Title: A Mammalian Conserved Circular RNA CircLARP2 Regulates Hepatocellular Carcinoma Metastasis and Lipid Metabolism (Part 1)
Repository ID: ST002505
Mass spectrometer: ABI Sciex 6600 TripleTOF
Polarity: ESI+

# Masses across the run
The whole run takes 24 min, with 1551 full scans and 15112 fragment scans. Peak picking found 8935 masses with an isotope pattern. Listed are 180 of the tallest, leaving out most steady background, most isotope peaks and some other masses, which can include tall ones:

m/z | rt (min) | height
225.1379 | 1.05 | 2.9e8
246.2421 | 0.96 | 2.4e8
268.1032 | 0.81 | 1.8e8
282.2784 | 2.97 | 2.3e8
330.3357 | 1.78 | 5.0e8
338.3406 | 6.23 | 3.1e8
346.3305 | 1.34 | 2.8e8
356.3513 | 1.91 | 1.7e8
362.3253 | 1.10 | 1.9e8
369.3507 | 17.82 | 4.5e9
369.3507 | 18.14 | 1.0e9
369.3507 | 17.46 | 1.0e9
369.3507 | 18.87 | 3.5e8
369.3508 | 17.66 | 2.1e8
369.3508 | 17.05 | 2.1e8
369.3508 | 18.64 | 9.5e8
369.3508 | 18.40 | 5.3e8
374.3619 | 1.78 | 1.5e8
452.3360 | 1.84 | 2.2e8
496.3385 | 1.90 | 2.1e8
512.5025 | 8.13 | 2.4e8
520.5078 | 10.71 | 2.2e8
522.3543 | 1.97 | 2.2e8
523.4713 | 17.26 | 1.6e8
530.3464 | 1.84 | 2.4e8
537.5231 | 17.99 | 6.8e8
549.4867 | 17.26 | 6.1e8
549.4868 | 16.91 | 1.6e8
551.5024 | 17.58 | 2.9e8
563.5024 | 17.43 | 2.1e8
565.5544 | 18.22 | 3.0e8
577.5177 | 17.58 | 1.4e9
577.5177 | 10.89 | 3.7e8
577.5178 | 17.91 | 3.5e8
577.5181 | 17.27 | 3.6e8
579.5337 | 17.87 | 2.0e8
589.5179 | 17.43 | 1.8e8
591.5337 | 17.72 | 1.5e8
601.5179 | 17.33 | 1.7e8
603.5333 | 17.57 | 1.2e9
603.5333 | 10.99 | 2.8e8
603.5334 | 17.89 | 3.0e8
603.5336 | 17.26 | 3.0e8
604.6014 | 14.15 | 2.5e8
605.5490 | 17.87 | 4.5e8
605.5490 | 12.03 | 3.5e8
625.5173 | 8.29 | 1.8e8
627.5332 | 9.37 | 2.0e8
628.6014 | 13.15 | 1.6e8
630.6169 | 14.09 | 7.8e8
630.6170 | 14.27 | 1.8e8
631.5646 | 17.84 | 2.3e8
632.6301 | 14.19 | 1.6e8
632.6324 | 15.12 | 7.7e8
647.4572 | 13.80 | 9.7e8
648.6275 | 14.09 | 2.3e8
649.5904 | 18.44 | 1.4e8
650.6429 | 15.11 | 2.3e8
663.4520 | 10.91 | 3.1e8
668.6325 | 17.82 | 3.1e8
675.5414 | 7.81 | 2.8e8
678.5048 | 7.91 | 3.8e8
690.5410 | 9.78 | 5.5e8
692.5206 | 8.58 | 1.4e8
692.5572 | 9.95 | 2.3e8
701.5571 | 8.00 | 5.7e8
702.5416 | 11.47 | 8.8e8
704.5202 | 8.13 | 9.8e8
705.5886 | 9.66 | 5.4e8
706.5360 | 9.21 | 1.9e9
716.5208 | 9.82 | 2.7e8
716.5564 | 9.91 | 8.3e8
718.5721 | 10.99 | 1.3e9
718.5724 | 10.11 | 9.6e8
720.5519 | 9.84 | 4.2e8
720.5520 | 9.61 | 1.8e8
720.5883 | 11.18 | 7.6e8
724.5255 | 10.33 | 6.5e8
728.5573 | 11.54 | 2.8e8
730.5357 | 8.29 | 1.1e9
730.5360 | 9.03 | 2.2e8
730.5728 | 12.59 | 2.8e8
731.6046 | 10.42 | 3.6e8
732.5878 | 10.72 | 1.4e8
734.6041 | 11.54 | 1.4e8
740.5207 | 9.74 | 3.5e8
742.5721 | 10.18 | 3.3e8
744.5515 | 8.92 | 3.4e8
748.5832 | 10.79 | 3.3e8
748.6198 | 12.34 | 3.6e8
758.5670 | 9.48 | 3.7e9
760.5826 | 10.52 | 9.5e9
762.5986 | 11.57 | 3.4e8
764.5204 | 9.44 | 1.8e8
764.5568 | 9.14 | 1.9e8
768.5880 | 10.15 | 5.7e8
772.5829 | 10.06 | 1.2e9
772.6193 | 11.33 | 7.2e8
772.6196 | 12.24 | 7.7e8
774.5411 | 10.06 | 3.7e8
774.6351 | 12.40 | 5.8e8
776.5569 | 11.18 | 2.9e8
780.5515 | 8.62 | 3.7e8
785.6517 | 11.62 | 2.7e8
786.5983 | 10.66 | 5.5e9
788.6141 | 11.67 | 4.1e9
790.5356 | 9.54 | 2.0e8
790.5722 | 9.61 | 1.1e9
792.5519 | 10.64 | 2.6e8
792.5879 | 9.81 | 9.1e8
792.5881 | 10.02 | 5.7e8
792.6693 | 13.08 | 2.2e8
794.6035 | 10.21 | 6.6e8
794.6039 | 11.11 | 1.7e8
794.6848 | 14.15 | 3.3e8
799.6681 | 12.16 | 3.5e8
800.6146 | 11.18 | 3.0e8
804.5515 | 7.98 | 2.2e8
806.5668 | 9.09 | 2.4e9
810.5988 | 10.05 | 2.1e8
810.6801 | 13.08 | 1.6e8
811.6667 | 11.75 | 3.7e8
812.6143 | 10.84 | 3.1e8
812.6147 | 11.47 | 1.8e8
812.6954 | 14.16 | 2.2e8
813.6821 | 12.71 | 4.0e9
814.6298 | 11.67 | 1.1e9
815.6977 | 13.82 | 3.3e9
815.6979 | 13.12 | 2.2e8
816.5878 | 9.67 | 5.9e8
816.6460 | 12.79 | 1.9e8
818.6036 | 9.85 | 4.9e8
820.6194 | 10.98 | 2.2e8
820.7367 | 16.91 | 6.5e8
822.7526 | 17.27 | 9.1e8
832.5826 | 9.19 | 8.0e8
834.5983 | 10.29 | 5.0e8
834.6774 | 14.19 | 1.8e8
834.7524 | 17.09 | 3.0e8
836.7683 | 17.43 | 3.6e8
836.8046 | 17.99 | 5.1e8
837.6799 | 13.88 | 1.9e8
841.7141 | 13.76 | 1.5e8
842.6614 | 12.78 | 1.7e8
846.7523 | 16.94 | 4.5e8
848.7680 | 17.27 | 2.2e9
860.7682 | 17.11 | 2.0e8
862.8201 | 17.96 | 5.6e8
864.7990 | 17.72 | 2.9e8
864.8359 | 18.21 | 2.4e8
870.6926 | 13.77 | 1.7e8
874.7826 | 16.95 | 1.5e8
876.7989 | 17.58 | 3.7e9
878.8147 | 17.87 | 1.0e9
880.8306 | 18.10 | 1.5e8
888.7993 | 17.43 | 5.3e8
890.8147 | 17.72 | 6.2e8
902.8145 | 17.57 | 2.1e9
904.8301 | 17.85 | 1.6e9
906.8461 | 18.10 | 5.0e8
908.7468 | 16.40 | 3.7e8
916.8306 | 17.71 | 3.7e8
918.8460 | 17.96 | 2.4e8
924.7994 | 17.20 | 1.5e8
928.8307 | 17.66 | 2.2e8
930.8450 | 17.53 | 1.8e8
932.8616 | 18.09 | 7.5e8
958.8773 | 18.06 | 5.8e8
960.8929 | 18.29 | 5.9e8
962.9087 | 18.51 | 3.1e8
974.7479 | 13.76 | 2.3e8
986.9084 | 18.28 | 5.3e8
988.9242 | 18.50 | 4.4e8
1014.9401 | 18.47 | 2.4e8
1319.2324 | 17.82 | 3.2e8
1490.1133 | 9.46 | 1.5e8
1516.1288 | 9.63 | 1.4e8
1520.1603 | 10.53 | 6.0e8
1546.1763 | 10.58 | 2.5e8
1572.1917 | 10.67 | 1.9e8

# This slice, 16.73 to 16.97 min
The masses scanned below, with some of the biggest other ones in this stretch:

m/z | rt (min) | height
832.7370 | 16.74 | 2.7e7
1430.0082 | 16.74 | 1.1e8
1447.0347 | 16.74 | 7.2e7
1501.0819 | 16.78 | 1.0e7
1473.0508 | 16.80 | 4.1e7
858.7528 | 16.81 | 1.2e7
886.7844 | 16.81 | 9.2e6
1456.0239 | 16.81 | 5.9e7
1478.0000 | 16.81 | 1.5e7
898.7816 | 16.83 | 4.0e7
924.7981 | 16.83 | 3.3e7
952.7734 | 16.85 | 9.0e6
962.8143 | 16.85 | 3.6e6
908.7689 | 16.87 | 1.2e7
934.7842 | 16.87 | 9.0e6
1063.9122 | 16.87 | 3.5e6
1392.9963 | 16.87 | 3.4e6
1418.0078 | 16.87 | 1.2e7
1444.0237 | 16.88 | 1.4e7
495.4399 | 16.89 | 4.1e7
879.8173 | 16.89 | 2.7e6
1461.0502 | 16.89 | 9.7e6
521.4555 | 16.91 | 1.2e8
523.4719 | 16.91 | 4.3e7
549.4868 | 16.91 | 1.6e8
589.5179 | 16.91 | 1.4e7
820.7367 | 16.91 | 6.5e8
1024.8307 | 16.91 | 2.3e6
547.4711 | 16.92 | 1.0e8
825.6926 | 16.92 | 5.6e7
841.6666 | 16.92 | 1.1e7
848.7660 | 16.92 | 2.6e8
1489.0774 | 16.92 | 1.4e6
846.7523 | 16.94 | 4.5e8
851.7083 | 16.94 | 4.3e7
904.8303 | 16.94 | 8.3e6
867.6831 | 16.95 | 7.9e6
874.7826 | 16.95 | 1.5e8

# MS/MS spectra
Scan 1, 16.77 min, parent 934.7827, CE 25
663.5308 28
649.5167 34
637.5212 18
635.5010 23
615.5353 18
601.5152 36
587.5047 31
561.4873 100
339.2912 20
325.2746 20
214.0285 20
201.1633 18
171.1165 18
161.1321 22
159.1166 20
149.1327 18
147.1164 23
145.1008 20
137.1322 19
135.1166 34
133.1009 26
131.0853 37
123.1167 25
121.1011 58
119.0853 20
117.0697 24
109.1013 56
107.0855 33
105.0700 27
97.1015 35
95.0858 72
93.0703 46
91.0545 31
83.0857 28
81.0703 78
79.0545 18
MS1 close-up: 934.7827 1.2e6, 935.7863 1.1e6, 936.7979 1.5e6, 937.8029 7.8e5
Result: [M+NH4]+ of TG 57:8, C60H100O6 (rule-based lipid annotation).
Fragment ions:
- 79.0545 C6H7+
- 81.0703 C6H9+
- 83.0857 C6H11+
- 91.0545 C7H7+
- 93.0703 C7H9+
- 95.0858 C7H11+
- 97.1015 C7H13+
- 105.0700 C8H9+
- 107.0855 C8H11+
- 109.1013 C8H13+
- 117.0697 C9H9+
- 119.0853 C9H11+
- 121.1011 C9H13+
- 123.1167 C9H15+
- 131.0853 C10H11+
- 133.1009 C10H13+
- 135.1166 C10H15+
- 137.1322 C10H17+
- 145.1008 C11H13+
- 147.1164 C11H15+
- 149.1327 C11H17+
- 159.1166 C12H15+
- 161.1321 C12H17+
- 171.1165 C13H15+
- 201.1633 C15H21+
- 325.2746 C20H37O3+
- 339.2912 C24H37N+•
- 561.4873 C36H65O4+
- 587.5047 C38H67O4+
- 615.5353 C40H71O4+
- 637.5212 C42H69O4+

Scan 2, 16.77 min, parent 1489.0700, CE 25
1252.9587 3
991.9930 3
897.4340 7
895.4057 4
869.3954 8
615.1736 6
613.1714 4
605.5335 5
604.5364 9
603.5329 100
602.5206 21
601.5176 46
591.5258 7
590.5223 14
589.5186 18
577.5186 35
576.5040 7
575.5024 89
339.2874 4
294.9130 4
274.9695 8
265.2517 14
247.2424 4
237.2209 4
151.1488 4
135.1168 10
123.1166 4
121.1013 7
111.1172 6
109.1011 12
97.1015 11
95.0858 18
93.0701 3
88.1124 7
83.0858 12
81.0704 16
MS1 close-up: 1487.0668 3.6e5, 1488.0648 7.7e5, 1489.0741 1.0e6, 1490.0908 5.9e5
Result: Small ions: 135.1168 C10H15+, 121.1013 C9H13+, 111.1172 C8H15+, 109.1011 C8H13+, 97.1015 C7H13+, 95.0858 C7H11+, 88.1124 C5H14N+, 83.0858 C6H11+, 81.0704 C6H9+.

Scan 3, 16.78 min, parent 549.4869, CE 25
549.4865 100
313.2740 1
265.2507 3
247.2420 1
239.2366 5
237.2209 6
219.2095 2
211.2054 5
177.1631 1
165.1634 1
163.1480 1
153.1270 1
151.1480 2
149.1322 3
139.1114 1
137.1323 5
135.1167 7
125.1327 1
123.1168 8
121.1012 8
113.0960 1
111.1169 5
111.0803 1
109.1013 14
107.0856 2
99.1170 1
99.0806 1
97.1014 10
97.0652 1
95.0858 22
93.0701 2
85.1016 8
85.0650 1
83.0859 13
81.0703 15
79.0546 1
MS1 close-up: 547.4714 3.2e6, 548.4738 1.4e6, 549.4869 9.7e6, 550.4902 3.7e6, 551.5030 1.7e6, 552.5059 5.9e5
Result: The ion is C35H65O4+. Class: Glycerolipids.
Fragment ions:
- 79.0546 C6H7+
- 81.0703 C6H9+
- 83.0859 C6H11+
- 85.1016 C6H13+
- 93.0701 C7H9+
- 95.0858 C7H11+
- 97.1014 C7H13+
- 99.0806 C6H11O+
- 107.0856 C8H11+
- 109.1013 C8H13+
- 111.1169 C8H15+
- 121.1012 C9H13+
- 123.1168 C9H15+
- 125.1327 C9H17+
- 135.1167 C10H15+
- 137.1323 C10H17+
- 149.1322 C11H17+
- 151.1480 C11H19+
- 163.1480 C12H19+
- 211.2054 C14H27O+
- 237.2209 C16H29O+
- 239.2366 C16H31O+
- 247.2420 C18H31+
- 313.2740 C19H37O3+
- 549.4865 C35H65O4+ (precursor)

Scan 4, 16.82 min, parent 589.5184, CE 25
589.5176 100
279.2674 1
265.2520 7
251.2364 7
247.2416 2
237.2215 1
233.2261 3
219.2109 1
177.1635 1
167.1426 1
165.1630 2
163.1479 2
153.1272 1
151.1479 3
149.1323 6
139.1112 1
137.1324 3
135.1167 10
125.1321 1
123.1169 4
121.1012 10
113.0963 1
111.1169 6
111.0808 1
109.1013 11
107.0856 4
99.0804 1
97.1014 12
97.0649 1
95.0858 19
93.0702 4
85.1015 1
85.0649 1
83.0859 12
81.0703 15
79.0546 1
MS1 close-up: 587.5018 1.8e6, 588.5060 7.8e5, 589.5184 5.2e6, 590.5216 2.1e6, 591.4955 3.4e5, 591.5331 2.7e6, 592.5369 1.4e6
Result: The ion is C38H69O4+. Class: Glycerolipids.
Fragment ions:
- 79.0546 C6H7+
- 81.0703 C6H9+
- 83.0859 C6H11+
- 85.0649 C5H9O+
- 85.1015 C6H13+
- 93.0702 C7H9+
- 95.0858 C7H11+
- 97.1014 C7H13+
- 99.0804 C6H11O+
- 107.0856 C8H11+
- 109.1013 C8H13+
- 111.0808 C7H11O+
- 111.1169 C8H15+
- 113.0963 C7H13O+
- 121.1012 C9H13+
- 123.1169 C9H15+
- 125.1321 C9H17+
- 135.1167 C10H15+
- 137.1324 C10H17+
- 149.1323 C11H17+
- 151.1479 C11H19+
- 153.1272 C10H17O+
- 163.1479 C12H19+
- 165.1630 C12H21+
- 177.1635 C13H21+
- 233.2261 C17H29+
- 237.2215 C16H29O+
- 247.2416 C18H31+
- 251.2364 C17H31O+
- 265.2520 C18H33O+
- 589.5176 C38H69O4+ (precursor)

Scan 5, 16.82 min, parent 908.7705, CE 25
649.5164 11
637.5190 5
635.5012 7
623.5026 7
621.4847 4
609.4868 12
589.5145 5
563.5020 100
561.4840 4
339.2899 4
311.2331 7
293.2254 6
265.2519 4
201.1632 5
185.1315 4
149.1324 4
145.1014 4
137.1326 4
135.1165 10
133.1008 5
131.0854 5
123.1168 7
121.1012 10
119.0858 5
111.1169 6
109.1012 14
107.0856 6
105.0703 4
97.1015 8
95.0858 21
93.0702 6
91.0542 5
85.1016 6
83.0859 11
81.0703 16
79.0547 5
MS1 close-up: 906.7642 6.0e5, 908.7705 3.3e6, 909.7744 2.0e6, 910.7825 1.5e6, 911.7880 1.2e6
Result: Best ion formula, uncertain: C58H102NO6+.
Fragment ions:
- 79.0547 C6H7+
- 81.0703 C6H9+
- 83.0859 C6H11+
- 85.1016 C6H13+
- 91.0542 C7H7+
- 93.0702 C7H9+
- 95.0858 C7H11+
- 97.1015 C7H13+
- 105.0703 C8H9+
- 107.0856 C8H11+
- 109.1012 C8H13+
- 111.1169 C8H15+
- 119.0858 C9H11+
- 121.1012 C9H13+
- 123.1168 C9H15+
- 131.0854 C10H11+
- 133.1008 C10H13+
- 135.1165 C10H15+
- 137.1326 C10H17+
- 149.1324 C11H17+
- 201.1632 C15H21+
- 265.2519 C18H33O+
- 339.2899 C21H39O3+
- 563.5020 C36H67O4+
- 609.4868 C40H65O4+
- 623.5026 C41H67O4+
- 637.5190 C42H69O4+

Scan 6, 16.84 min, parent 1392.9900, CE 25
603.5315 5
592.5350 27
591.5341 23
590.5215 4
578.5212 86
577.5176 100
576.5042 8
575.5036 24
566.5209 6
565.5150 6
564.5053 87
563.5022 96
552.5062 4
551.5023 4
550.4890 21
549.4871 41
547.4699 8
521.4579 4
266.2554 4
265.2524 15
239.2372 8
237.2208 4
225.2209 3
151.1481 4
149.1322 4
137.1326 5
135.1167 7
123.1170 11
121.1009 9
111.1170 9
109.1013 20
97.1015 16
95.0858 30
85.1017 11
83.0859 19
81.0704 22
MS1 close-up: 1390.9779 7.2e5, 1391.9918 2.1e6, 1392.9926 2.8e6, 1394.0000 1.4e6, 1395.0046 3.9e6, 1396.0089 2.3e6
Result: Small ions: 137.1326 C10H17+, 135.1167 C10H15+, 123.1170 C9H15+, 121.1009 C9H13+, 111.1170 C8H15+, 109.1013 C8H13+, 97.1015 C7H13+, 95.0858 C7H11+, 85.1017 C6H13+, 83.0859 C6H11+, 81.0704 C6H9+.

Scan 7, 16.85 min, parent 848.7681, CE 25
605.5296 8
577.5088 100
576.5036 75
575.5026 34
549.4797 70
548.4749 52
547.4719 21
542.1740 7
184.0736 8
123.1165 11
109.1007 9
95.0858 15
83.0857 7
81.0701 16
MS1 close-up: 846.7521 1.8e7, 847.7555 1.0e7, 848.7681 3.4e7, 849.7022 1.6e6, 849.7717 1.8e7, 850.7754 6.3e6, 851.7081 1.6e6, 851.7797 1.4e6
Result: The ion is C53H102NO6+.

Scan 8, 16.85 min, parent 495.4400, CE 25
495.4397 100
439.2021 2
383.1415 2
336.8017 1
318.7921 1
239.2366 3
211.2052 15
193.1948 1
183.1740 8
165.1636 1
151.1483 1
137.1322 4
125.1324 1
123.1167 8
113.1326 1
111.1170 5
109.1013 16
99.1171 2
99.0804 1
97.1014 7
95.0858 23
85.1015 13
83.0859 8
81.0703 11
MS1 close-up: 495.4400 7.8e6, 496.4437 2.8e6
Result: Best ion formula, uncertain: C31H59O4+.
Fragment ions:
- 81.0703 C6H9+
- 83.0859 C6H11+
- 85.1015 C6H13+
- 95.0858 C7H11+
- 97.1014 C7H13+
- 99.1171 C7H15+
- 109.1013 C8H13+
- 111.1170 C8H15+
- 123.1167 C9H15+
- 137.1322 C10H17+
- 151.1483 C11H19+
- 165.1636 C12H21+
- 183.1740 C12H23O+
- 193.1948 C14H25+
- 211.2052 C14H27O+
- 239.2366 C16H31O+
- 495.4397 C31H59O4+ (precursor)

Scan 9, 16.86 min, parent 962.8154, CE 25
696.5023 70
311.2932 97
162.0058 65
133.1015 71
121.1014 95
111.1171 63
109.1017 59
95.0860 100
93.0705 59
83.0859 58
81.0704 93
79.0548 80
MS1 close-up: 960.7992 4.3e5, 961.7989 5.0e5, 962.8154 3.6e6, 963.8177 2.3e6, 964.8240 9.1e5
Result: C62H108NO6+; most likely C62H104O6 as [M+NH4]+. No structure assigned. Class: Glycerolipids.
Fragment ions:
- 79.0548 C6H7+
- 81.0704 C6H9+
- 83.0859 C6H11+
- 93.0705 C7H9+
- 95.0860 C7H11+
- 109.1017 C8H13+
- 111.1171 C8H15+
- 121.1014 C9H13+
- 133.1015 C10H13+

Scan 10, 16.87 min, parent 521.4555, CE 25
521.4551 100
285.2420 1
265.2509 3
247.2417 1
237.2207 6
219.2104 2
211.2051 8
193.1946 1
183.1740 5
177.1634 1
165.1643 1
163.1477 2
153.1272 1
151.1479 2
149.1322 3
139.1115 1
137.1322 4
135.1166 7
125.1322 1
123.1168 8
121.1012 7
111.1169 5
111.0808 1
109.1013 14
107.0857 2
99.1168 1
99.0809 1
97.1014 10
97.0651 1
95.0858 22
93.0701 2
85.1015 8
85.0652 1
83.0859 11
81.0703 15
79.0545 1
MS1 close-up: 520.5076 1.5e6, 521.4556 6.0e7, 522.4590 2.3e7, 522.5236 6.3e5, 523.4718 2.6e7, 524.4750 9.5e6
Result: The ion is C33H61O4+. Class: Glycerolipids.
Fragment ions:
- 79.0545 C6H7+
- 81.0703 C6H9+
- 83.0859 C6H11+
- 85.1015 C6H13+
- 93.0701 C7H9+
- 95.0858 C7H11+
- 97.1014 C7H13+
- 99.0809 C6H11O+
- 107.0857 C8H11+
- 109.1013 C8H13+
- 111.0808 C7H11O+
- 111.1169 C8H15+
- 121.1012 C9H13+
- 123.1168 C9H15+
- 135.1166 C10H15+
- 137.1322 C10H17+
- 149.1322 C11H17+
- 151.1479 C11H19+
- 163.1477 C12H19+
- 165.1643 C12H21+
- 183.1740 C12H23O+
- 211.2051 C14H27O+
- 219.2104 C16H27+
- 237.2207 C16H29O+
- 247.2417 C18H31+
- 521.4551 C33H61O4+ (precursor)

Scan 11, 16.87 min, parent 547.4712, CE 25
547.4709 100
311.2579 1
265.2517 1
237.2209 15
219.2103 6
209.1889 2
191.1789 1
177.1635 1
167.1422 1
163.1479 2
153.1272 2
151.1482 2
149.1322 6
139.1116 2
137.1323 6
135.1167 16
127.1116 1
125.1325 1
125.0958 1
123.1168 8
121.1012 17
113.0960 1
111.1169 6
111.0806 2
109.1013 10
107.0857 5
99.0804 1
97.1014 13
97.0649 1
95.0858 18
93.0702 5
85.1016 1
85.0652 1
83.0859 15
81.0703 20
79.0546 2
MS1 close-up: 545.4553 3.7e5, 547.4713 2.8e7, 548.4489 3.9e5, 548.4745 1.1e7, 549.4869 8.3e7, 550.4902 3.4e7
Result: Appears at about the same time as scan 7, whose fragments include this mass, so it may be a piece broken off in the ion source. From this scan alone: The ion is C35H63O4+. Class: Glycerolipids.
Fragment ions:
- 79.0546 C6H7+
- 81.0703 C6H9+
- 83.0859 C6H11+
- 85.0652 C5H9O+
- 85.1016 C6H13+
- 93.0702 C7H9+
- 95.0858 C7H11+
- 97.0649 C6H9O+
- 97.1014 C7H13+
- 99.0804 C6H11O+
- 107.0857 C8H11+
- 109.1013 C8H13+
- 111.0806 C7H11O+
- 111.1169 C8H15+
- 113.0960 C7H13O+
- 121.1012 C9H13+
- 123.1168 C9H15+
- 125.0958 C8H13O+
- 125.1325 C9H17+
- 135.1167 C10H15+
- 137.1323 C10H17+
- 139.1116 C9H15O+
- 149.1322 C11H17+
- 151.1482 C11H19+
- 153.1272 C10H17O+
- 163.1479 C12H19+
- 177.1635 C13H21+
- 191.1789 C14H23+
- 219.2103 C16H27+
- 237.2209 C16H29O+
- 311.2579 C19H35O3+
- 547.4709 C35H63O4+ (precursor)

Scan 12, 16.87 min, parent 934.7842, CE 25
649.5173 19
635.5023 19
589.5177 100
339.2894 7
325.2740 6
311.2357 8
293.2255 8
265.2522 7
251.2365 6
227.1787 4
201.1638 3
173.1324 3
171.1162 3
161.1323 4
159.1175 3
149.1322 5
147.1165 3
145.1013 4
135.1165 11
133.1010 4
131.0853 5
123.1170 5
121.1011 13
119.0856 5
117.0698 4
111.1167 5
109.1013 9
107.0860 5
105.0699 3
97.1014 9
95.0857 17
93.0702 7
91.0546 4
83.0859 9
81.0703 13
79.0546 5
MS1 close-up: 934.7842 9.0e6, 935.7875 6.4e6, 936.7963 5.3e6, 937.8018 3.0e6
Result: [M+NH4]+ of TG 57:8, C60H100O6 (rule-based lipid annotation).
Fragment ions:
- 79.0546 C6H7+
- 81.0703 C6H9+
- 83.0859 C6H11+
- 93.0702 C7H9+
- 95.0857 C7H11+
- 97.1014 C7H13+
- 107.0860 C8H11+
- 109.1013 C8H13+
- 111.1167 C8H15+
- 119.0856 C9H11+
- 121.1011 C9H13+
- 123.1170 C9H15+
- 131.0853 C10H11+
- 133.1010 C10H13+
- 135.1165 C10H15+
- 145.1013 C11H13+
- 149.1322 C11H17+
- 251.2365 C17H31O+
- 265.2522 C18H33O+
- 325.2740 C20H37O3+
- 339.2894 C21H39O3+
- 589.5177 C38H69O4+
- 635.5023 C42H67O4+
- 649.5173 C43H69O4+

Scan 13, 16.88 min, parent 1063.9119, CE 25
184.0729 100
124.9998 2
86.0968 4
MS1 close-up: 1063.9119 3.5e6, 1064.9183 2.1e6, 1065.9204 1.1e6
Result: [M+H]+ of C64H123N2O7P; a weak lead is CCCCCCCCC=CCCCCCCCCCCCCCC(=O)OC(C=CCCCCCCCCCCCCC)C(COP(=O)([O-])OCC[N+](C)(C)C)NC(=O)CCCCCC=CCCCCCCCCC or something close to it.
Fragment ions:
- 86.0968 C5H12N+
- 184.0729 C5H15NO4P+

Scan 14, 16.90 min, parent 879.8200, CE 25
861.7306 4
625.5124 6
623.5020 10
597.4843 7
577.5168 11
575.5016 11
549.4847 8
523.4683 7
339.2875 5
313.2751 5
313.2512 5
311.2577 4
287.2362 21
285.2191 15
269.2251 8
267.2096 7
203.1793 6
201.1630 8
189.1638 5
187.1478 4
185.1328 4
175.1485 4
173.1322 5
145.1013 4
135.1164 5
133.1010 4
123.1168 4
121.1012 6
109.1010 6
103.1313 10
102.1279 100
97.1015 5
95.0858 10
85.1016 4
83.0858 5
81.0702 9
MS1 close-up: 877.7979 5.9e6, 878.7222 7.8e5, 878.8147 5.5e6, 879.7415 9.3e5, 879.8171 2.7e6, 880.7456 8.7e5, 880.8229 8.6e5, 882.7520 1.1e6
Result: Best ion formula, uncertain: C55H108NO6+. The selected precursor is its M+1 isotope peak.

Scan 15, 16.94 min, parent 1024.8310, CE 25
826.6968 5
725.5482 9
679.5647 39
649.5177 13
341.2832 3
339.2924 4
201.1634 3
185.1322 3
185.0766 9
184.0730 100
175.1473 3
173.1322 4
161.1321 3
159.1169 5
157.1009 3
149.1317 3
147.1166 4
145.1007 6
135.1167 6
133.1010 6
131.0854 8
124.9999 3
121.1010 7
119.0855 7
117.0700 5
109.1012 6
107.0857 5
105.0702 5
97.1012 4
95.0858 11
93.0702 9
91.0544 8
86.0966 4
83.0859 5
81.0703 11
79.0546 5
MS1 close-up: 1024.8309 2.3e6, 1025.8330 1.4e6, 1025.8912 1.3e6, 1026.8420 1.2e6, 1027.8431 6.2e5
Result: Level 4: C67H106O6 | [M+NH4]+.
Fragment ions:
- 79.0546 C6H7+
- 81.0703 C6H9+
- 83.0859 C6H11+
- 91.0544 C7H7+
- 93.0702 C7H9+
- 95.0858 C7H11+
- 105.0702 C8H9+
- 107.0857 C8H11+
- 109.1012 C8H13+
- 117.0700 C9H9+
- 119.0855 C9H11+
- 121.1010 C9H13+
- 131.0854 C10H11+
- 133.1010 C10H13+
- 135.1167 C10H15+
- 145.1007 C11H13+
- 159.1169 C12H15+
- 649.5177 C43H69O4+
- 679.5647 C45H75O4+

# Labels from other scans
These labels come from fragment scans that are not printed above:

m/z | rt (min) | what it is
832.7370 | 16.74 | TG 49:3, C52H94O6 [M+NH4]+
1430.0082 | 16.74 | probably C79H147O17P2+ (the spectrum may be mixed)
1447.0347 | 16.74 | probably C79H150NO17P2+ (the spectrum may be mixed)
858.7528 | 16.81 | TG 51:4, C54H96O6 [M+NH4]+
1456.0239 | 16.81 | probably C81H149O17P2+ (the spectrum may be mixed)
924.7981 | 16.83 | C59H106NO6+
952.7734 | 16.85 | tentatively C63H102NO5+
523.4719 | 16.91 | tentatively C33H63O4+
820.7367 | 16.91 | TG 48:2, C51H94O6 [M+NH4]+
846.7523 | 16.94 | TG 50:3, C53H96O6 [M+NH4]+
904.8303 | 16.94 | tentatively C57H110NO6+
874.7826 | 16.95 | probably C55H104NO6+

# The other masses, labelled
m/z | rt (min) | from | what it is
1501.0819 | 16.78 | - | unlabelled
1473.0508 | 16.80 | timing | probably [M+NH4]+ of the molecule that gives 1456.0239 (C81H148O17P2)
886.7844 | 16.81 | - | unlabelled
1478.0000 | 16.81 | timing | probably [M+Na]+ of the molecule that gives 1456.0239 (C81H148O17P2)
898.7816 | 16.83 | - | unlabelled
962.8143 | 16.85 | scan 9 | probably C62H104O6 [M+NH4]+
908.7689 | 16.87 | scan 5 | tentatively C58H102NO6+
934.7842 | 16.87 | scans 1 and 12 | TG 57:8, C60H100O6 [M+NH4]+
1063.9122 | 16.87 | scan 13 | tentatively CCCCCCCCC=CCCCCCCCCCCCCCC(=O)OC(C=CCCCCCCCCCCCCC)C(COP(=O)([O-])OCC[N+](C)(C)C)NC(=O)CCCCCC=CCCCCCCCCC or an isomer, C64H123N2O7P [M+H]+
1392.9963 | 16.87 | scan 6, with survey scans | probably an isotope peak of 1391.9926
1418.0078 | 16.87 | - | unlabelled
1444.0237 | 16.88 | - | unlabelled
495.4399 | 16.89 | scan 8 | tentatively C31H59O4+
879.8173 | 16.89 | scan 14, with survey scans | probably an isotope peak of 878.8112
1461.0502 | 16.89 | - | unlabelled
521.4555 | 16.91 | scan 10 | C33H61O4+
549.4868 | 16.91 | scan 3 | C35H65O4+
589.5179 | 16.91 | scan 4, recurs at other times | C38H69O4+ (perhaps background, or a peak's tail)
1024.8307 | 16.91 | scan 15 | probably C67H106O6 [M+NH4]+
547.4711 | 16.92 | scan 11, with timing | C35H63O4+, probably an in-source fragment of the molecule that gives 848.7660 (C53H102NO6+)
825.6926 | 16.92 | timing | probably [M+Na]+ of the molecule that gives 820.7367 (TG 48:2)
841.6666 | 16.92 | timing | probably [M+K]+ of the molecule that gives 820.7367 (TG 48:2)
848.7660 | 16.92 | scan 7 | probably C53H102NO6+
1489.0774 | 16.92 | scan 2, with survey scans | probably an isotope peak of 1487.0670
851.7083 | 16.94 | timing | probably [M+Na]+ of the molecule that gives 846.7523 (TG 50:3)
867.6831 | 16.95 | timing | probably [M+K]+ of the molecule that gives 846.7523 (TG 50:3)

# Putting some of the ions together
- At 16.81 min, 3 masses probably come from one molecule, C81H148O17P2: 1456.0239 [M+H]+, 1478.0000 [M+Na]+ and 1473.0508 [M+NH4]+.
- At 16.91 min, 3 masses probably come from one molecule, TG 48:2 (C51H94O6): 820.7367 [M+NH4]+, 825.6926 [M+Na]+ and 841.6666 [M+K]+.
- At 16.94 min, 3 masses probably come from one molecule, TG 50:3 (C53H96O6): 846.7523 [M+NH4]+, 851.7083 [M+Na]+ and 867.6831 [M+K]+.